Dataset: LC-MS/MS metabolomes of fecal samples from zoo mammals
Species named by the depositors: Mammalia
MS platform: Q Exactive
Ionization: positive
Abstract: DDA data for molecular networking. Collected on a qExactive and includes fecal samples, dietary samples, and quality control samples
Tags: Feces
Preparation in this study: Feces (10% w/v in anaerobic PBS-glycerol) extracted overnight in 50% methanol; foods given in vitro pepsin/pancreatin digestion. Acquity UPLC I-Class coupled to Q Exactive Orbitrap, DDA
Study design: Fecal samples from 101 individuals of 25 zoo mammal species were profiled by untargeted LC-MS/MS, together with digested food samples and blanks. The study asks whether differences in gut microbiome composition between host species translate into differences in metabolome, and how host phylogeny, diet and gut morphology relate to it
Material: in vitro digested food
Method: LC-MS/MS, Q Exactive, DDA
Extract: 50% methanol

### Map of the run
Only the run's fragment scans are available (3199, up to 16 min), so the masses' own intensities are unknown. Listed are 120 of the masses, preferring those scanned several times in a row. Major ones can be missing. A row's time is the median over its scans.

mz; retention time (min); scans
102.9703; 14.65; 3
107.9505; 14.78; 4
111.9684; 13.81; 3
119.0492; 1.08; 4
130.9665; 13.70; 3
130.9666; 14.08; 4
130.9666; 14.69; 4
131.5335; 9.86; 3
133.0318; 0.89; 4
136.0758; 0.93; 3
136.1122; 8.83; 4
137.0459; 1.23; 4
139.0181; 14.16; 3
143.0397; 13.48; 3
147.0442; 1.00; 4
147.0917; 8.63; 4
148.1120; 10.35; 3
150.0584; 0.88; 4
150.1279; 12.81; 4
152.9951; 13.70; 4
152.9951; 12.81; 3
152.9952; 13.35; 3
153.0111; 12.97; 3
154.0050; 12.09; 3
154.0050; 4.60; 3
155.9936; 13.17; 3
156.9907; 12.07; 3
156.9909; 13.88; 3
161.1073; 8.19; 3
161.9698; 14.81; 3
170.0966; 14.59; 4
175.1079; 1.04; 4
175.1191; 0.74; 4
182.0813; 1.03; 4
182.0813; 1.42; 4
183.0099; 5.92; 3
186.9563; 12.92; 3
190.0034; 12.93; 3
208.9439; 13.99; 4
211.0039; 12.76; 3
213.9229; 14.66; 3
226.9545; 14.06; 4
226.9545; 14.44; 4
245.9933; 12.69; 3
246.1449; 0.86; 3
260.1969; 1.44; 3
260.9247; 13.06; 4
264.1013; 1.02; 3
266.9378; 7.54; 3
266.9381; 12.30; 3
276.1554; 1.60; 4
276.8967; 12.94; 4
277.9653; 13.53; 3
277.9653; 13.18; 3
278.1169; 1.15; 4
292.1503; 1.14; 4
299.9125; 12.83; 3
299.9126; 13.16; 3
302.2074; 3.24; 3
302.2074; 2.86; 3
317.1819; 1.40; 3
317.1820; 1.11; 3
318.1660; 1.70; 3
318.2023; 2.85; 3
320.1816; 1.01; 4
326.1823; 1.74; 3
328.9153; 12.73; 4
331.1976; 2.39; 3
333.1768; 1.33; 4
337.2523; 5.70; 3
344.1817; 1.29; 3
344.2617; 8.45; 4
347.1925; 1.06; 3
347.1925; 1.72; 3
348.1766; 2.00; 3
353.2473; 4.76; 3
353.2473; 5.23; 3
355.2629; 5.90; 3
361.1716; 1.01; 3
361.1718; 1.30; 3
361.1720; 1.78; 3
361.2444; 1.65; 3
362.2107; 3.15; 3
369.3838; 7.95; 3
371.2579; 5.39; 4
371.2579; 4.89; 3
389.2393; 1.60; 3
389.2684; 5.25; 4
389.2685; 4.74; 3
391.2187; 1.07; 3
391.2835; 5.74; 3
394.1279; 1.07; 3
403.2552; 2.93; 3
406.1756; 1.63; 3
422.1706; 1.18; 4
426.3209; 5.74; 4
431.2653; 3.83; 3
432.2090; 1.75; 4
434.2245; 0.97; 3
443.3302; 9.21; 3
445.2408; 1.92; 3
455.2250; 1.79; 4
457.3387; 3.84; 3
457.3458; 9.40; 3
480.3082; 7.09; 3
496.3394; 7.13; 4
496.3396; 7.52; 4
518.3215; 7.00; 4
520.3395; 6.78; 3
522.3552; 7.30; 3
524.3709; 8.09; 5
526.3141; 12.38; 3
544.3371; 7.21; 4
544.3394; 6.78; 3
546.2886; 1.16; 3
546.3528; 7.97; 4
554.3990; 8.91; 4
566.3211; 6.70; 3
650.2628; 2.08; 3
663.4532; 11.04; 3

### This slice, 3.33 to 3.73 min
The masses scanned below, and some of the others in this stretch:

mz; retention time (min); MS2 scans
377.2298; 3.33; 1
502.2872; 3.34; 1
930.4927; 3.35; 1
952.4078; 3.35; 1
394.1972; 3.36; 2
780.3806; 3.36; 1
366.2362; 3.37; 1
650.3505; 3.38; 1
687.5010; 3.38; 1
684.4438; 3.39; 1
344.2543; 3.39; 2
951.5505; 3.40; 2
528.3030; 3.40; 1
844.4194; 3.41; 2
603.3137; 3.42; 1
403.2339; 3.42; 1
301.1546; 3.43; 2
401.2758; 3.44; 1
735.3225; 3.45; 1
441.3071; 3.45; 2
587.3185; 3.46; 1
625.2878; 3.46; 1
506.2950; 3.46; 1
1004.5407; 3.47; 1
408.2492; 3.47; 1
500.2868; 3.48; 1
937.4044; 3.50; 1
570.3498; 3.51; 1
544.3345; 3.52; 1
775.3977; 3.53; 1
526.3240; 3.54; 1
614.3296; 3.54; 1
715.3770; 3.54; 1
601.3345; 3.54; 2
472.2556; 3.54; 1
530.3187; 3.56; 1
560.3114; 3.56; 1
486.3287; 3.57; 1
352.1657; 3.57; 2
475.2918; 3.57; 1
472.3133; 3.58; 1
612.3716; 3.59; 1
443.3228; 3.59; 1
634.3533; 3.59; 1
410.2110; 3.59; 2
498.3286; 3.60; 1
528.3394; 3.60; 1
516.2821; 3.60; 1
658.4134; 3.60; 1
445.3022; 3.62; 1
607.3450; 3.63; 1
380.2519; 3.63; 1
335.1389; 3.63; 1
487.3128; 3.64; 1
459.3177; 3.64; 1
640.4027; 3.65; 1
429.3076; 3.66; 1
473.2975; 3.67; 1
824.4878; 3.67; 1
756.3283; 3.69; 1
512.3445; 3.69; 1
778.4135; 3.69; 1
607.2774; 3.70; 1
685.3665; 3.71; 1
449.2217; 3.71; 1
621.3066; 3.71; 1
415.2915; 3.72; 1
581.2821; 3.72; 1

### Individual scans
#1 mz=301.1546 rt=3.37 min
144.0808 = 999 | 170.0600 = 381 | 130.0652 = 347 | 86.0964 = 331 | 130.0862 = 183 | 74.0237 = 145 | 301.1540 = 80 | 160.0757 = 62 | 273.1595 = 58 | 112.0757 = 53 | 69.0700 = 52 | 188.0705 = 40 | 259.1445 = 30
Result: Ion formula C17H21N2O3+; adduct and structure open. Confidence 0.99.
Peak formulas, by exact mass:
  69.0700 C5H9+
  74.0237 C2H4NO2+
  86.0964 C5H12N+
  112.0757 C6H10NO+
  130.0652 C9H8N+
  130.0862 C6H12NO2+
  144.0808 C10H10N+
  160.0757 C10H10NO+
  170.0600 C11H8NO+
  188.0705 C11H10NO2+
  273.1595 C16H21N2O2+ (loss of CO)
  301.1540 C17H21N2O3+ (precursor)

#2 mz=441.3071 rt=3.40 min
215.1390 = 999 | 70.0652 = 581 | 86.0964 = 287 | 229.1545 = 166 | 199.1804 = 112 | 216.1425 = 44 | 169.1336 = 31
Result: Likely formula C22H40N4O5 ([M+H]+, ion C22H41N4O5+). Confidence 1.00. Likely class: Polypeptides.
Candidates for C22H40N4O5 [M+H]+, with the chance of each:
  CCC(C)C(NC(=O)C(N)CC(C)C)C(=O)N1CCCC1C(=O)NC(C(=O)O)C(C)C (in silico) 0.04
  CC(C)CC(N)C(=O)NC(CC(C)C)C(=O)N1CCCC1C(=O)NC(C(=O)O)C(C)C (in silico) 0.03
  CCC(C)C(N)C(=O)NC(C(=O)N1CCCC1C(=O)NC(C(=O)O)C(C)C)C(C)CC (in silico) 0.03
  other 0.90
Peak formulas, by exact mass:
  70.0652 C4H8N+
  86.0964 C5H12N+
  199.1804 C11H23N2O+
  215.1390 C10H19N2O3+
  229.1545 C11H21N2O3+

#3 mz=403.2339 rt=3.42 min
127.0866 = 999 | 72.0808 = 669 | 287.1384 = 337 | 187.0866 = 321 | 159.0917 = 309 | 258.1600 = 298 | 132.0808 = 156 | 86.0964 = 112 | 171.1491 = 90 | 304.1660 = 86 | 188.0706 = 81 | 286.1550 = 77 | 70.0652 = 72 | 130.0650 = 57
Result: Tentatively CC(C)C(N)C(=O)NC(Cc1c[nH]c2ccccc12)C(=O)NC(C(=O)O)C(C)C or a related isomer (C21H30N4O4, [M+H]+). Confidence 0.50. Likely class: Carboxylic acids and derivatives.
Peak formulas, by exact mass:
  70.0652 C4H8N+
  72.0808 C4H10N+
  86.0964 C5H12N+
  127.0866 C6H11N2O+
  130.0650 C9H8N+
  132.0808 C9H10N+
  159.0917 C10H11N2+
  171.1491 C9H19N2O+
  187.0866 C11H11N2O+
  188.0706 C11H10NO2+
  258.1600 C15H20N3O+
  286.1550 C16H20N3O2+
  287.1384 C16H19N2O3+
  304.1660 C16H22N3O3+ (loss of C5H9NO)

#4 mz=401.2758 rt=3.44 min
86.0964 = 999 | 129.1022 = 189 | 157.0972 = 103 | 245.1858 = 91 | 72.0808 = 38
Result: Likely formula C19H36N4O5 ([M+H]+, ion C19H37N4O5+). Confidence 0.89.
Peak formulas, by exact mass:
  86.0964 C5H12N+
  129.1022 C6H13N2O+
  157.0972 C7H13N2O2+
  245.1858 C12H25N2O3+

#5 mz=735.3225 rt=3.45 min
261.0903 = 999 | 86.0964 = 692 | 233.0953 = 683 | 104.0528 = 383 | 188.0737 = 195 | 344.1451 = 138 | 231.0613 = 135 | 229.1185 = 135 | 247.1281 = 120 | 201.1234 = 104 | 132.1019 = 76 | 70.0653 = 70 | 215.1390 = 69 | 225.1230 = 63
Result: Best ion formula, uncertain: C30H51N6O13S+. Confidence 0.77. Likely class: Carboxylic acids and derivatives.
Peak formulas, by exact mass:
  70.0653 C4H8N+
  86.0964 C5H12N+
  104.0528 C4H10NS+
  132.1019 C6H14NO2+
  188.0737 C8H14NO2S+
  201.1234 C9H17N2O3+
  215.1390 C10H19N2O3+
  225.1230 C11H17N2O3+
  229.1185 C10H17N2O4+
  231.0613 C8H11N2O6+
  247.1281 C10H19N2O5+
  344.1451 C14H22N3O7+

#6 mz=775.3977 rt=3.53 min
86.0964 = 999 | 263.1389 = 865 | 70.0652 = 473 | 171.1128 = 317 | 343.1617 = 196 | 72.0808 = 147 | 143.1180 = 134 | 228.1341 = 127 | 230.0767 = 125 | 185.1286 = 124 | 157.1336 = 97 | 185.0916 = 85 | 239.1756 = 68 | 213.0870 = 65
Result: Small ions: 171.1128 C8H15N2O2+, 157.1336 C8H17N2O+, 143.1180 C7H15N2O+, 86.0964 C5H12N+, 72.0808 C4H10N+, 70.0652 C4H8N+. Often a marker: 86.0964 (leucine or isoleucine immonium), 70.0652 (proline immonium); isomers are possible. No confident formula. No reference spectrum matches.

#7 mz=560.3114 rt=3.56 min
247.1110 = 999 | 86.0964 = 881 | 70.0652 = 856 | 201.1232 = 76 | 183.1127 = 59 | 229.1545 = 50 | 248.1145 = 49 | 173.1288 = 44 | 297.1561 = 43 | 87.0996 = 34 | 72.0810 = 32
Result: Best ion formula, uncertain: C25H46N5O7S+. Confidence 0.80.
Peak formulas, by exact mass:
  70.0652 C4H8N+
  86.0964 C5H12N+
  173.1288 C8H17N2O2+
  183.1127 C9H15N2O2+
  201.1232 C9H17N2O3+
  229.1545 C11H21N2O3+
  297.1561 C13H21N4O4+

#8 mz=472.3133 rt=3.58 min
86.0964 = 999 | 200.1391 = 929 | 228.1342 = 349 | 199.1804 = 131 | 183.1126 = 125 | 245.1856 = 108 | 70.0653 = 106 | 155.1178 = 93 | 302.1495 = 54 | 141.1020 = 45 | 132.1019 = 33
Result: Likely formula C22H41N5O6 ([M+H]+, ion C22H42N5O6+). Confidence 0.97.
Peak formulas, by exact mass:
  70.0653 C4H8N+
  86.0964 C5H12N+
  141.1020 C7H13N2O+
  155.1178 C8H15N2O+
  183.1126 C9H15N2O2+
  199.1804 C11H23N2O+
  200.1391 C9H18N3O2+
  228.1342 C10H18N3O3+
  245.1856 C12H25N2O3+

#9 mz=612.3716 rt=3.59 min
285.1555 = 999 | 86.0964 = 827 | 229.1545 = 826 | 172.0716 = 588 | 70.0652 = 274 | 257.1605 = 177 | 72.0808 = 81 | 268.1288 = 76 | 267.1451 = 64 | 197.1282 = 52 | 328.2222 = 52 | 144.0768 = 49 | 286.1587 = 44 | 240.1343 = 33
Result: Ion formula C28H50N7O8+; adduct and structure open. Confidence 0.99.
Peak formulas, by exact mass:
  70.0652 C4H8N+
  72.0808 C4H10N+
  86.0964 C5H12N+
  144.0768 C5H10N3O2+
  172.0716 C6H10N3O3+
  197.1282 C10H17N2O2+
  229.1545 C11H21N2O3+
  257.1605 C11H21N4O3+
  267.1451 C12H19N4O3+
  268.1288 C12H18N3O4+
  285.1555 C12H21N4O4+
  328.2222 C16H30N3O4+

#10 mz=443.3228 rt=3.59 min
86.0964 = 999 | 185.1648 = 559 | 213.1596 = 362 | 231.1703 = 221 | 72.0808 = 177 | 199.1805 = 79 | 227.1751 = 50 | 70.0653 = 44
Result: Likely formula C22H42N4O5 ([M+H]+, ion C22H43N4O5+). Confidence 0.97. Likely class: Polypeptides.
Candidates for C22H42N4O5 [M+H]+, with the chance of each:
  CCC(C)C(N)C(=O)NC(C(=O)NC(C(=O)NC(C(=O)O)C(C)C)C(C)C)C(C)CC 0.20
  CCC(C)C(NC(=O)C(N)CC(C)C)C(=O)NC(C(=O)NC(C(=O)O)C(C)C)C(C)C (in silico) 0.07
  CCC(C)C(N)C(=O)NC(CC(C)C)C(=O)NC(C(=O)NC(C(=O)O)C(C)C)C(C)C (in silico) 0.04
  other 0.69
Peak formulas, by exact mass:
  70.0653 C4H8N+
  72.0808 C4H10N+
  86.0964 C5H12N+
  185.1648 C10H21N2O+
  199.1805 C11H23N2O+
  213.1596 C11H21N2O2+
  227.1751 C12H23N2O2+
  231.1703 C11H23N2O3+

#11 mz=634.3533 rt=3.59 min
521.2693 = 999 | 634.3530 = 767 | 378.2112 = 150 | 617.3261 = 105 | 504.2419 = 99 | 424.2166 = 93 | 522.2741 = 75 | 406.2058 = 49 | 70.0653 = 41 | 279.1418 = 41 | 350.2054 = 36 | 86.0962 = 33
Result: Likely formula C28H49N7O8 ([M+Na]+, ion C28H49N7NaO8+). This ion alone may not settle the call. Confidence 0.92.
Peak formulas, by exact mass:
  70.0653 C4H8N+
  406.2058 C17H29N5NaO5+
  424.2166 C17H31N5NaO6+
  504.2419 C22H35N5NaO7+
  521.2693 C22H38N6NaO7+
  617.3261 C28H46N6NaO8+ (loss of NH3)
  634.3530 C28H49N7NaO8+ (precursor)

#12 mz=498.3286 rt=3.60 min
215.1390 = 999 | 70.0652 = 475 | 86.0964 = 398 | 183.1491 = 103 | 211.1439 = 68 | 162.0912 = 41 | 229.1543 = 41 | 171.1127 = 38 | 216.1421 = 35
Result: Ion formula C24H44N5O6+; adduct and structure open. Confidence 1.00.
Peak formulas, by exact mass:
  70.0652 C4H8N+
  86.0964 C5H12N+
  162.0912 C10H12NO+
  183.1491 C10H19N2O+
  211.1439 C11H19N2O2+
  215.1390 C10H19N2O3+
  229.1543 C11H21N2O3+

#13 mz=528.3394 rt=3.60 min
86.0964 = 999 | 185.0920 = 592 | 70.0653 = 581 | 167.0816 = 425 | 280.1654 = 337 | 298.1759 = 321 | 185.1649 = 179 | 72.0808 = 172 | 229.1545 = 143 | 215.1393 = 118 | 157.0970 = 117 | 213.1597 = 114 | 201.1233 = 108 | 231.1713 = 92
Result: Likely formula C25H45N5O7 ([M+H]+, ion C25H46N5O7+). Confidence 0.96.
Peak formulas, by exact mass:
  70.0653 C4H8N+
  72.0808 C4H10N+
  86.0964 C5H12N+
  157.0970 C7H13N2O2+
  167.0816 C8H11N2O2+
  185.0920 C8H13N2O3+
  185.1649 C10H21N2O+
  201.1233 C9H17N2O3+
  213.1597 C11H21N2O2+
  215.1393 C10H19N2O3+
  229.1545 C11H21N2O3+
  280.1654 C14H22N3O3+
  298.1759 C14H24N3O4+

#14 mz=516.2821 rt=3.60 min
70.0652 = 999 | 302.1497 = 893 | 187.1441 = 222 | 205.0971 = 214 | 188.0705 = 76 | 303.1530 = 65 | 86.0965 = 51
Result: Likely formula C26H37N5O6 ([M+H]+, ion C26H38N5O6+). Confidence 0.99.
Candidates for C26H37N5O6 [M+H]+, with the chance of each:
  CCC(C)C(NC(=O)C(N)C(C)O)C(=O)N1CCCC1C(=O)NC(Cc1c[nH]c2ccccc12)C(=O)O (in silico) 0.13
  CC(C)CC(NC(=O)C(N)C(C)O)C(=O)N1CCCC1C(=O)NC(Cc1c[nH]c2ccccc12)C(=O)O (in silico) 0.07
  other 0.80
Peak formulas, by exact mass:
  70.0652 C4H8N+
  86.0965 C5H12N+
  187.1441 C9H19N2O2+
  188.0705 C11H10NO2+
  205.0971 C11H13N2O2+
  302.1497 C16H20N3O3+

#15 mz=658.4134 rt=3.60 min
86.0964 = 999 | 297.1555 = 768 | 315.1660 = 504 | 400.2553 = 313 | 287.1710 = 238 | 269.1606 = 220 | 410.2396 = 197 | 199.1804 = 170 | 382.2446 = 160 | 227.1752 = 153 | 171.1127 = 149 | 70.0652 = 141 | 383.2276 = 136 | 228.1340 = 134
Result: Likely formula C30H55N7O9 ([M+H]+, ion C30H56N7O9+). Confidence 0.76.
Candidates for C30H55N7O9 [M+H]+, with the chance of each:
  CC(C)CC(N)C(=O)NC(CC(C)C)C(=O)NC(CO)C(=O)NCC(=O)NC(C(=O)NC(CC(C)C)C(=O)NCC(=O)O)C(C)C 0.32
  CCC(C)C(NC(=O)C(CO)NC(=O)C(N)CC(N)=O)C(=O)NC(CC(C)C)C(=O)NC(C(=O)NC(C(=O)O)C(C)C)C(C)CC (in silico) 0.04
  other 0.64
Peak formulas, by exact mass:
  70.0652 C4H8N+
  86.0964 C5H12N+
  171.1127 C8H15N2O2+
  199.1804 C11H23N2O+
  227.1752 C12H23N2O2+
  228.1340 C10H18N3O3+
  269.1606 C12H21N4O3+
  287.1710 C12H23N4O4+
  297.1555 C13H21N4O4+
  315.1660 C13H23N4O5+

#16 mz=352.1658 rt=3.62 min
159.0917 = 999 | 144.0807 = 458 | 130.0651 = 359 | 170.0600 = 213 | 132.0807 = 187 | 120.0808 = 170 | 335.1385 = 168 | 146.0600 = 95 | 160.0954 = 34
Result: Level 2: Trp-Phe | C20H21N3O3 | [M+H]+ | NC(Cc1c[nH]c2ccccc12)C(=O)NC(Cc1ccccc1)C(=O)O. (Carboxylic acids and derivatives).
Peak formulas, by exact mass:
  120.0808 C8H10N+ phenylalanine immonium
  130.0651 C9H8N+ indolylmethyl (quinolinium)
  132.0807 C9H10N+ (*Cc1c[nH]c2ccccc12)
  144.0807 C10H10N+
  146.0600 C9H8NO+
  159.0917 C10H11N2+ tryptophan immonium
  170.0600 C11H8NO+
  335.1385 C20H19N2O3+ (loss of NH3)

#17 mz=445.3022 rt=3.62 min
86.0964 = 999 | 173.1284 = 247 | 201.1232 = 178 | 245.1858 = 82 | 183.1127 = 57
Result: Likely formula C21H40N4O6 ([M+H]+, ion C21H41N4O6+). Confidence 0.98.
Peak formulas, by exact mass:
  86.0964 C5H12N+
  173.1284 C8H17N2O2+
  183.1127 C9H15N2O2+
  201.1232 C9H17N2O3+
  245.1858 C12H25N2O3+

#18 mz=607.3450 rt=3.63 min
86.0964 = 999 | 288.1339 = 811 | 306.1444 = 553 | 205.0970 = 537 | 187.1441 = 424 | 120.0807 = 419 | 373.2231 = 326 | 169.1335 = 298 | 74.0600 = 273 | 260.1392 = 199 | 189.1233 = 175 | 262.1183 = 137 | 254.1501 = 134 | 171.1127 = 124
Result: Likely formula C29H46N6O8 ([M+H]+, ion C29H47N6O8+). Confidence 0.99. Likely class: Polypeptides.
Peak formulas, by exact mass:
  74.0600 C3H8NO+
  86.0964 C5H12N+
  120.0807 C8H10N+
  169.1335 C9H17N2O+
  171.1127 C8H15N2O2+
  187.1441 C9H19N2O2+
  189.1233 C8H17N2O3+
  205.0970 C11H13N2O2+
  254.1501 C12H20N3O3+
  260.1392 C14H18N3O2+
  262.1183 C13H16N3O3+
  288.1339 C15H18N3O3+
  306.1444 C15H20N3O4+

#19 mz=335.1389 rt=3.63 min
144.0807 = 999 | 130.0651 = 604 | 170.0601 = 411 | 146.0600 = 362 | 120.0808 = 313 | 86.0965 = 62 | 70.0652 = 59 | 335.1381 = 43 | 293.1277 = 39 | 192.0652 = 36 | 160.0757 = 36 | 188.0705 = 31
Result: Appears at about the same time as scan 16, and the two masses fit one molecule, C20H21N3O3, as [M+H]+ there and [M+H-NH3]+ here. So this ion is probably C20H19N2O3+.
Peak formulas, by exact mass:
  70.0652 C4H8N+
  120.0808 C8H10N+
  130.0651 C9H8N+
  144.0807 C10H10N+
  146.0600 C9H8NO+
  170.0601 C11H8NO+
  335.1381 C20H19N2O3+ (precursor)

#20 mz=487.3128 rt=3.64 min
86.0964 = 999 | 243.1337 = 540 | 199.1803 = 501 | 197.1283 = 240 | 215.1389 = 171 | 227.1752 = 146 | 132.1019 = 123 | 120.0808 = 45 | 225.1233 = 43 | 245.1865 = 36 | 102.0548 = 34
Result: Ion formula C23H43N4O7+; adduct and structure open. Confidence 0.99.
Peak formulas, by exact mass:
  86.0964 C5H12N+
  120.0808 C8H10N+
  132.1019 C6H14NO2+
  197.1283 C10H17N2O2+
  199.1803 C11H23N2O+
  215.1389 C10H19N2O3+
  225.1233 C11H17N2O3+
  227.1752 C12H23N2O2+
  243.1337 C11H19N2O4+

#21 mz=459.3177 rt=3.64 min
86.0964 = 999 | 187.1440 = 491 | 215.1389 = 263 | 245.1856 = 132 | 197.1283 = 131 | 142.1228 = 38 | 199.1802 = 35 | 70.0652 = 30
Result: Ion formula C22H43N4O6+; adduct and structure open. Confidence 1.00.
Peak formulas, by exact mass:
  86.0964 C5H12N+
  187.1440 C9H19N2O2+
  197.1283 C10H17N2O2+
  215.1389 C10H19N2O3+
  245.1856 C12H25N2O3+

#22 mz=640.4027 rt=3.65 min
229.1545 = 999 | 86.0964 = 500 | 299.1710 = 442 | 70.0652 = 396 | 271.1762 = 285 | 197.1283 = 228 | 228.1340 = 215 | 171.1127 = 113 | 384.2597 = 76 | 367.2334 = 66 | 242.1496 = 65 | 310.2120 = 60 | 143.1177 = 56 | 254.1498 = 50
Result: Likely formula C30H53N7O8 ([M+H]+, ion C30H54N7O8+). Confidence 0.99.
Peak formulas, by exact mass:
  70.0652 C4H8N+
  86.0964 C5H12N+
  143.1177 C7H15N2O+
  171.1127 C8H15N2O2+
  197.1283 C10H17N2O2+
  228.1340 C10H18N3O3+
  229.1545 C11H21N2O3+
  242.1496 C11H20N3O3+
  254.1498 C12H20N3O3+
  271.1762 C12H23N4O3+
  310.2120 C16H28N3O3+

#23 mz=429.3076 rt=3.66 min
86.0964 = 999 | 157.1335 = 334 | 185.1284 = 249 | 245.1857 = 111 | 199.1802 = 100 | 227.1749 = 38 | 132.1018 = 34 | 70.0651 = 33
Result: Likely formula C21H40N4O5 ([M+H]+, ion C21H41N4O5+). Confidence 0.99. Likely class: Polypeptides.
Peak formulas, by exact mass:
  86.0964 C5H12N+
  157.1335 C8H17N2O+
  185.1284 C9H17N2O2+
  199.1802 C11H23N2O+
  245.1857 C12H25N2O3+

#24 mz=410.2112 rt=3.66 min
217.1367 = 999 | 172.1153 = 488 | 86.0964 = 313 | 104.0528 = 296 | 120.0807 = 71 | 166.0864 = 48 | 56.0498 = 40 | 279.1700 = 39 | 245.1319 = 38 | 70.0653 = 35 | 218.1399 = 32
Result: Likely formula C20H31N3O4S ([M+H]+, ion C20H32N3O4S+). Confidence 0.99. Likely class: Polypeptides.
Candidates for C20H31N3O4S [M+H]+, with the chance of each:
  Met-Ile-Phe, CCC(C)C(NC(=O)C(N)CCSC)C(=O)NC(Cc1ccccc1)C(=O)O 0.45
  Met-Leu-Phe acetate salt, CSCCC(N)C(=O)NC(CC(C)C)C(=O)NC(Cc1ccccc1)C(=O)O 0.20
  other 0.35
Peak formulas, by exact mass:
  56.0498 C3H6N+
  86.0964 C5H12N+
  104.0528 C4H10NS+
  120.0807 C8H10N+
  166.0864 C9H12NO2+
  172.1153 C9H18NS+
  217.1367 C10H21N2OS+

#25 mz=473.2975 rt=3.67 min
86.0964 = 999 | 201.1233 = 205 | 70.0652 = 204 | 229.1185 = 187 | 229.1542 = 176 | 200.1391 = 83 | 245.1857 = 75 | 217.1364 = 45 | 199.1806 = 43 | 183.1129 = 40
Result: Best ion formula, uncertain: C22H41N4O7+. A better scan would help confirm this. Confidence 0.77.
Peak formulas, by exact mass:
  70.0652 C4H8N+
  86.0964 C5H12N+
  183.1129 C9H15N2O2+
  199.1806 C11H23N2O+
  200.1391 C9H18N3O2+
  201.1233 C9H17N2O3+
  229.1185 C10H17N2O4+
  229.1542 C11H21N2O3+
  245.1857 C12H25N2O3+

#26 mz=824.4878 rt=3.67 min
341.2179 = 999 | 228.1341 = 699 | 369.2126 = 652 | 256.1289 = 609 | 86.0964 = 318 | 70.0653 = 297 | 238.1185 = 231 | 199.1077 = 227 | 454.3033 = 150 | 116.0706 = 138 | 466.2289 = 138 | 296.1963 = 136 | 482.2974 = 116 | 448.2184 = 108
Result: Small ions: 116.0706 C5H10NO2+, 86.0964 C5H12N+, 70.0653 C4H8N+. Often a marker: 86.0964 (leucine or isoleucine immonium), 70.0653 (proline immonium); isomers are possible. No confident formula. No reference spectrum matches.

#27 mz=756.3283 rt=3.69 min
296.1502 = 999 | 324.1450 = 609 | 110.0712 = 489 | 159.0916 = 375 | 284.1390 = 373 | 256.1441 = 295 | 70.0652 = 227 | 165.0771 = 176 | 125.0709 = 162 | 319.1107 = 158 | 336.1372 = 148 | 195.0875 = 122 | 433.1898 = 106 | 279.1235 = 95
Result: Likely formula C38H45N9O6S ([M+H]+, ion C38H46N9O6S+). Confidence 0.99. Likely class: Polypeptides.
Candidates for C38H45N9O6S [M+H]+, with the chance of each:
  CSCCC(NC(=O)C(Cc1c[nH]c2ccccc12)NC(=O)C1CCCN1C(=O)C(Cc1c[nH]c2ccccc12)NC(=O)C(N)Cc1cnc[nH]1)C(=O)O (in silico) 0.13
  CSCCC(NC(=O)C(Cc1c[nH]c2ccccc12)NC(=O)C1CCCN1C(=O)C(Cc1cnc[nH]1)NC(=O)C(N)Cc1c[nH]c2ccccc12)C(=O)O (in silico) 0.05
  other 0.82
Peak formulas, by exact mass:
  70.0652 C4H8N+
  110.0712 C5H8N3+
  125.0709 C6H9N2O+
  159.0916 C10H11N2+
  165.0771 C7H9N4O+
  195.0875 C8H11N4O2+

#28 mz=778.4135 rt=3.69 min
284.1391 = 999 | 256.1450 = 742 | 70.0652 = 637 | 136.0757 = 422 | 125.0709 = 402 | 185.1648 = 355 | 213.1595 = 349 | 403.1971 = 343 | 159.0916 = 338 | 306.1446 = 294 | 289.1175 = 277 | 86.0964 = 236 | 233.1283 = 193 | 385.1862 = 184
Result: Likely formula C40H55N7O9 ([M+H]+, ion C40H56N7O9+). Confidence 0.96. Likely class: Polypeptides.
Candidates for C40H55N7O9 [M+H]+, with the chance of each:
  CCC(C)C(N)C(=O)NC(C(=O)NC(Cc1ccc(O)cc1)C(=O)N1CCCC1C(=O)NC(Cc1c[nH]c2ccccc12)C(=O)NC(C(=O)O)C(C)O)C(C)C 0.11
  CC(C)CC(N)C(=O)NC(C(=O)NC(Cc1ccc(O)cc1)C(=O)N1CCCC1C(=O)NC(Cc1c[nH]c2ccccc12)C(=O)NC(C(=O)O)C(C)O)C(C)C (in silico) 0.05
  other 0.84
Peak formulas, by exact mass:
  70.0652 C4H8N+
  86.0964 C5H12N+
  125.0709 C6H9N2O+
  136.0757 C8H10NO+
  159.0916 C10H11N2+
  185.1648 C10H21N2O+
  213.1595 C11H21N2O2+
  233.1283 C13H17N2O2+
  256.1450 C15H18N3O+
  284.1391 C16H18N3O2+
  289.1175 C15H17N2O4+
  306.1446 C15H20N3O4+

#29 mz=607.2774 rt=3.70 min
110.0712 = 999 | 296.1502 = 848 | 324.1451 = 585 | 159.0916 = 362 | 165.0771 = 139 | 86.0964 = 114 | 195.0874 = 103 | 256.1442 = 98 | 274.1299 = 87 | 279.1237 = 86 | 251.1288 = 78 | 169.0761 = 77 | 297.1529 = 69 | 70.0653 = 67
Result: Likely formula C33H34N8O4 ([M+H]+, ion C33H35N8O4+). Confidence 0.75.
Peak formulas, by exact mass:
  70.0653 C4H8N+
  86.0964 C5H12N+
  110.0712 C5H8N3+
  159.0916 C10H11N2+
  165.0771 C7H9N4O+
  169.0761 C11H9N2+
  195.0874 C8H11N4O2+
  251.1288 C15H15N4+
  256.1442 C15H18N3O+
  274.1299 C13H16N5O2+
  279.1237 C16H15N4O+
  296.1502 C16H18N5O+
  324.1451 C17H18N5O2+

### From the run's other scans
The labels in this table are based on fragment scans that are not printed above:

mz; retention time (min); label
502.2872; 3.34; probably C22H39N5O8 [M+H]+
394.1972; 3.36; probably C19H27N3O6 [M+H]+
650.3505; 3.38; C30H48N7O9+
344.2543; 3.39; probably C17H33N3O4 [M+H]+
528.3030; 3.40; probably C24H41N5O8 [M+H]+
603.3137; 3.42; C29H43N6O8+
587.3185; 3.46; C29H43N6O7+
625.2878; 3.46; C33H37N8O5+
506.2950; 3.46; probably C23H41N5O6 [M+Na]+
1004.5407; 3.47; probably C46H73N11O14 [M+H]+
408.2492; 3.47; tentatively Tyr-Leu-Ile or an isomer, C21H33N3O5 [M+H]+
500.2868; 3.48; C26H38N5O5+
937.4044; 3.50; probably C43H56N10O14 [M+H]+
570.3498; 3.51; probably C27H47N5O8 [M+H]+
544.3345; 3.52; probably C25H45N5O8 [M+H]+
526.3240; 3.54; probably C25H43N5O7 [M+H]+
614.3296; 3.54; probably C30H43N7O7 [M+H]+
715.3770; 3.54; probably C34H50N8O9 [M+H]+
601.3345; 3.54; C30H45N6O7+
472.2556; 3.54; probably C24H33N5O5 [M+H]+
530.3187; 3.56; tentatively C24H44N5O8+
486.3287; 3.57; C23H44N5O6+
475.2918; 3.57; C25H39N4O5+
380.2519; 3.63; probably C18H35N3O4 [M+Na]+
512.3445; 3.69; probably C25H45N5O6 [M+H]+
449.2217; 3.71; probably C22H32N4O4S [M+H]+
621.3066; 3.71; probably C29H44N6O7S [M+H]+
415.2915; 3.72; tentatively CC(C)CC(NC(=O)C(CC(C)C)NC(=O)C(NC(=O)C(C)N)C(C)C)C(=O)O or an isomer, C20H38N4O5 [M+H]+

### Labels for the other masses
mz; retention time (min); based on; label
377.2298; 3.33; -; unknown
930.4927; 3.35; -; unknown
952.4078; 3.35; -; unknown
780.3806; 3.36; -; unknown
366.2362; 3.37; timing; probably [M+Na]+ of the molecule that gives 344.2543 (C17H33N3O4)
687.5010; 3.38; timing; probably [2M+H]+ of the molecule that gives 344.2543 (C17H33N3O4)
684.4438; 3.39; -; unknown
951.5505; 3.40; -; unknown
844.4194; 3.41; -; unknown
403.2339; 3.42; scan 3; tentatively CC(C)C(N)C(=O)NC(Cc1c[nH]c2ccccc12)C(=O)NC(C(=O)O)C(C)C or an isomer, C21H30N4O4 [M+H]+
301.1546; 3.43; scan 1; C17H21N2O3+
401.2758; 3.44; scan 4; probably C19H36N4O5 [M+H]+
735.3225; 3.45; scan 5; tentatively C30H51N6O13S+
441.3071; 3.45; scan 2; probably C22H40N4O5 [M+H]+
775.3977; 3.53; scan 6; unknown
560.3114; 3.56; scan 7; tentatively C25H46N5O7S+
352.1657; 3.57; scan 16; putatively Trp-Phe, C20H21N3O3 [M+H]+
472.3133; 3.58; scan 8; probably C22H41N5O6 [M+H]+
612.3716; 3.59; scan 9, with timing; probably [M+H]+ of the molecule that gives 634.3533 (C28H49N7O8)
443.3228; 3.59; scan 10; probably C22H42N4O5 [M+H]+
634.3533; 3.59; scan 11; probably C28H49N7O8 [M+Na]+
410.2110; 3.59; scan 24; probably C20H31N3O4S [M+H]+
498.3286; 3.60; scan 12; C24H44N5O6+
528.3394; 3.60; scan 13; probably C25H45N5O7 [M+H]+
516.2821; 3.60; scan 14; probably C26H37N5O6 [M+H]+
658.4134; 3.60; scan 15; probably C30H55N7O9 [M+H]+
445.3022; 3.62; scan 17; probably C21H40N4O6 [M+H]+
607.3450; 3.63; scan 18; probably C29H46N6O8 [M+H]+
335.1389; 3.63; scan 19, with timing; probably [M+H-NH3]+ of the molecule that gives 352.1657 (putatively Trp-Phe)
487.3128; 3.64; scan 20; C23H43N4O7+
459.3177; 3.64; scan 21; C22H43N4O6+
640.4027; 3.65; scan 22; probably C30H53N7O8 [M+H]+
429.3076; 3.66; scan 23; probably C21H40N4O5 [M+H]+
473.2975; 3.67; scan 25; tentatively C22H41N4O7+
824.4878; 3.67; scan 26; unknown
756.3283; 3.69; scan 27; probably C38H45N9O6S [M+H]+
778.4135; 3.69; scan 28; probably C40H55N7O9 [M+H]+
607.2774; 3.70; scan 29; probably C33H34N8O4 [M+H]+
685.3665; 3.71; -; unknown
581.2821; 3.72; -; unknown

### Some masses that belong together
- At 3.39 min, 3 masses probably come from one molecule, C17H33N3O4: 344.2543 [M+H]+, 366.2362 [M+Na]+ and 687.5010 [2M+H]+.
- At 3.57 min, 2 masses probably come from one molecule, putatively Trp-Phe (C20H21N3O3): 352.1657 [M+H]+ and 335.1389 [M+H-NH3]+.
- At 3.59 min, 2 masses probably come from one molecule, C28H49N7O8: 634.3533 [M+Na]+ and 612.3716 [M+H]+.